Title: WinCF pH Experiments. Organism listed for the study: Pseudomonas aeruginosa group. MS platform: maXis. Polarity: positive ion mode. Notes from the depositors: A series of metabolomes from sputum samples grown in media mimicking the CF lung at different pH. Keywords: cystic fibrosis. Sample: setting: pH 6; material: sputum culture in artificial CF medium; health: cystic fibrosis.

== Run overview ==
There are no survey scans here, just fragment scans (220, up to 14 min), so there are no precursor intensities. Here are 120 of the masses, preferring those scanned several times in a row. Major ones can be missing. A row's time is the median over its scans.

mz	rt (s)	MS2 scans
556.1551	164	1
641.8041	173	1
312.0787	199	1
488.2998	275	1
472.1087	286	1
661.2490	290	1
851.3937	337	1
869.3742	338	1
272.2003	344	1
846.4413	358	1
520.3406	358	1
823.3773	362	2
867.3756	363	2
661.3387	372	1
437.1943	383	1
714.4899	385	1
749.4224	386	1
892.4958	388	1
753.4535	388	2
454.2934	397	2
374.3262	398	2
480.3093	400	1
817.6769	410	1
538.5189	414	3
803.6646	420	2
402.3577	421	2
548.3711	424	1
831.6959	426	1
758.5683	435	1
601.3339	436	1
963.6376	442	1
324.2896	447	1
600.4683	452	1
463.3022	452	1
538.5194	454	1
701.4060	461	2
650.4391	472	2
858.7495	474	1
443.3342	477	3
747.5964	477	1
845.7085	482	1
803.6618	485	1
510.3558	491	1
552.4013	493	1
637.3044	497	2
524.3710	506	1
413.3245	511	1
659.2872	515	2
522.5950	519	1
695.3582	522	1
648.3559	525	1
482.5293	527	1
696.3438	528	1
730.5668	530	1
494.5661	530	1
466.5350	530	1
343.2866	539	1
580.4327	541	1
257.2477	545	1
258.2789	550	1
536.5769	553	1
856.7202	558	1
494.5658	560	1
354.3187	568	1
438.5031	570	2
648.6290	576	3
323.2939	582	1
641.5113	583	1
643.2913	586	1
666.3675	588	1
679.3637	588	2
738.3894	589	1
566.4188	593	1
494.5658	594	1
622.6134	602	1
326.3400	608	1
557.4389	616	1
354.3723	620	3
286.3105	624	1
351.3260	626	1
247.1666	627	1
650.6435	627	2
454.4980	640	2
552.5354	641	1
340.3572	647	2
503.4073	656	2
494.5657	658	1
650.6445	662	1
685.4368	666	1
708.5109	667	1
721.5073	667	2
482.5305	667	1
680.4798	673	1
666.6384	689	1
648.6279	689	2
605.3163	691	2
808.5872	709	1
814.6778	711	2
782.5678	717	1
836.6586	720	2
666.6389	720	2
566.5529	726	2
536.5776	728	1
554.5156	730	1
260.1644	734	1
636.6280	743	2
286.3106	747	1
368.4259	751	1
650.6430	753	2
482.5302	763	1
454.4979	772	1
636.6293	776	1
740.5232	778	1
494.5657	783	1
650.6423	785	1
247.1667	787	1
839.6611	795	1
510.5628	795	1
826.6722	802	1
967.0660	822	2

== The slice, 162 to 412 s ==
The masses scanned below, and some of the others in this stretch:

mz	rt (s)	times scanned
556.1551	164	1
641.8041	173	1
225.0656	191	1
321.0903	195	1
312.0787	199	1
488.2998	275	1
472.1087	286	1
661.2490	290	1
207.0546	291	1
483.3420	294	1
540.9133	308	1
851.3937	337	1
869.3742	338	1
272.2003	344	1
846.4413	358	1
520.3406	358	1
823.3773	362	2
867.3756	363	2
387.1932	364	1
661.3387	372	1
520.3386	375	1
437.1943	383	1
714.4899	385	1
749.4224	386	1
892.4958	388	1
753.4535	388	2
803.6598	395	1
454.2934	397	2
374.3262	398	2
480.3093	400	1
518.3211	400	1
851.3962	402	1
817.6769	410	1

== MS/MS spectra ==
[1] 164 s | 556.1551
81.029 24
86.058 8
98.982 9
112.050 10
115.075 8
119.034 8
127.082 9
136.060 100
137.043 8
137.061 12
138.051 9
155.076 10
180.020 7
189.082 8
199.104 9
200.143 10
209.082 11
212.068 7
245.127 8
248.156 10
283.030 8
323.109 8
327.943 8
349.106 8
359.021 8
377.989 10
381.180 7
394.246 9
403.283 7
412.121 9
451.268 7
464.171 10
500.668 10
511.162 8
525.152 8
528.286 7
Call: Tentative composition C20H27N7O10P+. Estimated probability 0.57.
Annotated peaks:
- 200.143 = C14H18N+
- 199.104 = C4H15N4O5+
- 136.060 = C4H10NO4+
- 115.075 = C6H11O2+
- 112.050 = C4H6N3O+
Ranked candidates for C20H26N7O10P [M+H]+:
- Cc1cn(C2CC(OP(=O)(O)OCC3OC(n4cnc5c(N)ncnc54)CC3O)C(CO)O2)c(=O)[nH]c1=O, p=0.38
- Cc1cn(C2CC(O)C(COP(=O)(O)OC3CC(n4cnc5c(N)ncnc54)OC3CO)O2)c(=O)[nH]c1=O, p=0.05
- none of these, p=0.57

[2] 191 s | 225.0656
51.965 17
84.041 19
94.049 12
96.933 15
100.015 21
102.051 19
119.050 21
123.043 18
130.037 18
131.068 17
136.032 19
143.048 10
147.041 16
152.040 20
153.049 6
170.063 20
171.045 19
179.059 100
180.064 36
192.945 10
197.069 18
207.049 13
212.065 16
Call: Tentatively phenazine-1-carboxylic acid, O=C(O)c1cccc2nc3ccccc3nc12 or a related isomer (C13H8N2O2, [M+H]+). Much of the strong signal is not assigned to this ion.

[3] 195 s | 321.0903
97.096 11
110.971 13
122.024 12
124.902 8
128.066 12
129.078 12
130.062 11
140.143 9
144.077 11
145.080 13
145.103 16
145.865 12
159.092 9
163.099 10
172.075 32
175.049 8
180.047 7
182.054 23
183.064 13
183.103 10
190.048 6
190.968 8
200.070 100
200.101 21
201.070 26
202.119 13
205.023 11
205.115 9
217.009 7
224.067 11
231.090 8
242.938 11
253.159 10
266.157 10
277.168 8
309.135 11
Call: Tentative composition C15H17N2O4S+. Estimated probability 0.60.
Annotated peaks:
- 205.023 = C9H5N2O4+
- 201.070 = C8H13N2O2S+
- 200.070 = C12H10NO2+
- 190.048 = C10H8NO3+
- 183.103 = C13H13N+•
- 180.047 = C9H10NOS+
- 175.049 = C9H7N2O2+
- 172.075 = C11H10NO+
- 159.092 = C10H11N2+
- 122.024 = C6H4NO2+
Ranked candidates for C15H16N2O4S [M+H]+:
- COCCNS(=O)(=O)c1ccc2c3c(cccc13)C(=O)N2C, p=0.09
- NC(CSC1CC(=O)C=CC1=Nc1ccc(O)cc1)C(=O)O (in silico), p=0.05
- none of these, p=0.86

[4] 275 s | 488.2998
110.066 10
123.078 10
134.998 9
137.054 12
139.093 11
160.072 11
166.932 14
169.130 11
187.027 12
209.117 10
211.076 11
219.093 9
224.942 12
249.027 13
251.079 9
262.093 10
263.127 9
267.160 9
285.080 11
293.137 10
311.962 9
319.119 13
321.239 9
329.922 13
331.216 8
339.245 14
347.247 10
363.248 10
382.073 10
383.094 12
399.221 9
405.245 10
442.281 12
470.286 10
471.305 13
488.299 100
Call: Tentative composition C26H43NNaO6+. A better scan would help confirm this.

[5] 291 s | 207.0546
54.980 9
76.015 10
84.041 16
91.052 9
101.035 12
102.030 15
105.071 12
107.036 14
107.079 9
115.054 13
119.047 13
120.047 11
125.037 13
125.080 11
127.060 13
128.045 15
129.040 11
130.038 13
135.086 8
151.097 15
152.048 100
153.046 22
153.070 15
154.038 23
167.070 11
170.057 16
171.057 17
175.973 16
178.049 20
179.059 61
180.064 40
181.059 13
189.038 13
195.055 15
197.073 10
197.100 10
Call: The ion is C13H7N2O+. A better scan would help confirm this. Much of the strong signal is not assigned to this ion.

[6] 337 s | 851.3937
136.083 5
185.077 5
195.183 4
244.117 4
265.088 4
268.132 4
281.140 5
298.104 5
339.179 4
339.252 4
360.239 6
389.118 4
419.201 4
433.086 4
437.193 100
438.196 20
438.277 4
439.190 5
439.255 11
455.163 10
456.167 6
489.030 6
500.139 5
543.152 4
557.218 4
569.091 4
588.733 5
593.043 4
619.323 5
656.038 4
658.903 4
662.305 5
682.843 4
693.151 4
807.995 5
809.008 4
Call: Tentative composition C48H60NaO12+. A better scan would help confirm this. Estimated probability 0.66.
Annotated peaks:
- 557.218 = C33H33O8+
- 439.255 = C20H39O10+
- 265.088 = C8H18NaO8+
- 185.077 = C7H14NaO4+

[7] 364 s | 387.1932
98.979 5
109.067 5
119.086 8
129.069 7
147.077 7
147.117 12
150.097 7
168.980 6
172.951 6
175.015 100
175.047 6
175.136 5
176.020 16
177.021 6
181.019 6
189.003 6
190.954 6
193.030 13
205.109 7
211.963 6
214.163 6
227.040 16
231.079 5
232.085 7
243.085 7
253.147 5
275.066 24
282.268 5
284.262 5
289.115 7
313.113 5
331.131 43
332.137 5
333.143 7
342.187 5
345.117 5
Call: Tentatively C#CCCCCC(=O)NC(=O)CC(NC(=O)CCc1ccc(C)cc1)C(=O)O or a related isomer (C21H26N2O5, [M+H]+). A better scan would help confirm this. Estimated probability 0.69.
Annotated peaks:
- 333.143 = C17H21N2O5+ loss of C4H6
- 275.066 = C13H11N2O5+
- 147.117 = C11H15+
- 119.086 = C9H11+
Ranked candidates for C21H26N2O5 [M+H]+:
- C#CCCCCC(=O)NC(=O)CC(NC(=O)CCc1ccc(C)cc1)C(=O)O, p=0.27
- none of these, p=0.73

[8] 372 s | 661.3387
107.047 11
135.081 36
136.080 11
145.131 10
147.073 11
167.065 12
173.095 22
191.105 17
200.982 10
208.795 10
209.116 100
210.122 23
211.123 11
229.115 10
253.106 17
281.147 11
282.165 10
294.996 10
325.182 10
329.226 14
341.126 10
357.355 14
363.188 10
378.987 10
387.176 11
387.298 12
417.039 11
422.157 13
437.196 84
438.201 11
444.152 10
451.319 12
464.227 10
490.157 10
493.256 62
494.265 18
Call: Tentative composition C39H49O9+. A better scan would help confirm this. Estimated probability 0.77.
Annotated peaks:
- 494.265 = C30H38O6+•
- 493.256 = C30H37O6+
- 451.319 = C30H43O3+
- 437.196 = C26H29O6+
- 422.157 = C21H26O9+•
- 329.226 = C25H29+
- 325.182 = C21H25O3+
- 253.106 = C13H17O5+
- 209.116 = C12H17O3+
- 191.105 = C12H15O2+
- 173.095 = C12H13O+
- 135.081 = C9H11O+
Ranked candidates for C39H48O9 [M+H]+:
- COC(O)COc1ccc(C(C)(C)c2ccc(OCC(O)COc3ccc(C(C)(C)c4ccc(OCC(O)OC)cc4)cc3)cc2)cc1, p=0.15
- CC(C)(c1ccc(OCC(O)CO)cc1)c1ccc(OCC(O)COc2ccc(C(C)(C)c3ccc(OCC(O)CO)cc3)cc2)cc1, p=0.09
- none of these, p=0.76

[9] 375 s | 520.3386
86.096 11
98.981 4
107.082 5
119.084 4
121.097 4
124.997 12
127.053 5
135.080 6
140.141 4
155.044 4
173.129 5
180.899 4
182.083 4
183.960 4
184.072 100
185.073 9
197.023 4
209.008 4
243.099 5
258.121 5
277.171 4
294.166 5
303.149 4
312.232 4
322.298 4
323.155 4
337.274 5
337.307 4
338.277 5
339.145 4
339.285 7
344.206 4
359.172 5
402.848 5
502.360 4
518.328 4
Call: Tentatively the lipid LPC 18:2 (C26H50NO7P, [M+H]+). Estimated probability 0.57.
Annotated peaks:
- 337.274 = C21H37O3+
- 243.099 = C8H20O6P+
- 135.080 = C9H11O+
- 127.053 = C10H7+
- 86.096 = C5H12N+

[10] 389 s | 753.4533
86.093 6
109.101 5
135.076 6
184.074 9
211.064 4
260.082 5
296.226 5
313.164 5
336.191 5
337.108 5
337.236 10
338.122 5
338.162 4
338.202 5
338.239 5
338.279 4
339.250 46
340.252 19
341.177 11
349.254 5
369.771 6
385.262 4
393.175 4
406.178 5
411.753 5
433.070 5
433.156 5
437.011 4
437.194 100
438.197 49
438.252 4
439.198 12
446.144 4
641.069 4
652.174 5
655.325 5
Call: Tentative composition C42H66NaO10+. Estimated probability 0.62.
Annotated peaks:
- 437.194 = C24H30NaO6+
- 393.175 = C17H29O10+
- 349.254 = C25H33O+
- 339.250 = C18H36NaO4+
- 109.101 = C8H13+

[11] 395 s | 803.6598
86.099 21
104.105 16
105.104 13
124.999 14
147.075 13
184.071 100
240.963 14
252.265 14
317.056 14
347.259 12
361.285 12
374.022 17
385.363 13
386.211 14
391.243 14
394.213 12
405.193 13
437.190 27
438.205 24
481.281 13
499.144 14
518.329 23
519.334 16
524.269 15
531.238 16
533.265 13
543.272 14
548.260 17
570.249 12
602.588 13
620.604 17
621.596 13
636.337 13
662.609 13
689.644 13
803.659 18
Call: Tentative composition C45H92N2O7P+. A better scan would help confirm this.

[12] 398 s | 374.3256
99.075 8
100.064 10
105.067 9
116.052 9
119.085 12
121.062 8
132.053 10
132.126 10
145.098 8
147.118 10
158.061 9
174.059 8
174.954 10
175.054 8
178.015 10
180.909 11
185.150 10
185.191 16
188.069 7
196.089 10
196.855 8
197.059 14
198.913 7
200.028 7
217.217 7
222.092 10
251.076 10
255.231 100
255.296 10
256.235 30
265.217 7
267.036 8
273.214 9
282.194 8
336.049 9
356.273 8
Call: Tentative composition C21H44NO4+. A better scan would help confirm this. Estimated probability 0.76.
Annotated peaks:
- 255.231 = C16H31O2+
- 217.217 = C13H29O2+
- 185.191 = C12H25O+
- 119.085 = C9H11+

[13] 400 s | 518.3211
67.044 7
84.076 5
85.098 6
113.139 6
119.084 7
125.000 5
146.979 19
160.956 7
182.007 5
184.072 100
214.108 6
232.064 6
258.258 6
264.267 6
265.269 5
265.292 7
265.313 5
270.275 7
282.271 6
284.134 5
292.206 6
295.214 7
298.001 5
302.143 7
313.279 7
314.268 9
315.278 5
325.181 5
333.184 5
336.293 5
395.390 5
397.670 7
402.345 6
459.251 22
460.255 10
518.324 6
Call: Tentative composition C24H50NNaO7P+. Estimated probability 0.57. Class: Glycerophospholipids.
Annotated peaks:
- 518.324 = C24H50NNaO7P+ precursor
- 333.184 = C16H30O5P+
- 314.268 = C18H36NO3+
- 214.108 = C10H16NO4+
- 119.084 = C9H11+

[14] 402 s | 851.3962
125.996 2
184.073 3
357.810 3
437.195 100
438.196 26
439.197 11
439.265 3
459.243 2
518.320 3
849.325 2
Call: Tentative composition C48H60NaO12+. Estimated probability 0.73.

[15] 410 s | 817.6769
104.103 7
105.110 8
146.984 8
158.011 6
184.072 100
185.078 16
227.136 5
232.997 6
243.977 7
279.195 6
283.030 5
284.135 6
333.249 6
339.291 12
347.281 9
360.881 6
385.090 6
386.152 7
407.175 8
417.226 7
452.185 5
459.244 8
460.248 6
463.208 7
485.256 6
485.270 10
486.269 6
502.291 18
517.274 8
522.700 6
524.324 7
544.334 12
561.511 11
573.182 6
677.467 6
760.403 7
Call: Tentatively the lipid PC O-38:2 (C46H90NO7P, [M+NH4]+). Estimated probability 0.57.
Annotated peaks:
- 279.195 = C17H27O3+
- 146.984 = C4H4O4P+

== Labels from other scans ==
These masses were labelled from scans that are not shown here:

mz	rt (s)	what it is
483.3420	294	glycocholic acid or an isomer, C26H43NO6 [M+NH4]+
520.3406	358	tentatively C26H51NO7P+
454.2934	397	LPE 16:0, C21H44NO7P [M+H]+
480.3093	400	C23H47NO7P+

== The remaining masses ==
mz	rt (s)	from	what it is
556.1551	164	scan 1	tentatively C20H27N7O10P+
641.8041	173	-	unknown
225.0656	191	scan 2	tentatively phenazine-1-carboxylic acid or an isomer, C13H8N2O2 [M+H]+ (the spectrum may be mixed)
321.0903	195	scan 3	tentatively C15H17N2O4S+
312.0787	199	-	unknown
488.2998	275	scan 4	tentatively C26H43NNaO6+
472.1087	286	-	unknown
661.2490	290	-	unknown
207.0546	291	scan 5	probably C13H7N2O+ (the spectrum may be mixed)
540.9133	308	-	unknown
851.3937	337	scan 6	tentatively C48H60NaO12+
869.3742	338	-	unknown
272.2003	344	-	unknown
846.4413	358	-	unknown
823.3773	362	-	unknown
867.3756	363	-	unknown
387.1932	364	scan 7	tentatively C#CCCCCC(=O)NC(=O)CC(NC(=O)CCc1ccc(C)cc1)C(=O)O or an isomer, C21H26N2O5 [M+H]+
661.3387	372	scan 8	tentatively C39H49O9+
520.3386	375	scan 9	tentatively LPC 18:2, C26H50NO7P [M+H]+
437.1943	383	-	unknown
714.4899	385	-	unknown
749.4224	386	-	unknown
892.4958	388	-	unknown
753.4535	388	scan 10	tentatively C42H66NaO10+
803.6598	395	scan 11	tentatively C45H92N2O7P+
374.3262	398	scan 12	tentatively C21H44NO4+
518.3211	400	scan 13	tentatively C24H50NNaO7P+
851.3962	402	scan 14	tentatively C48H60NaO12+
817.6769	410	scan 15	tentatively PC O-38:2, C46H90NO7P [M+NH4]+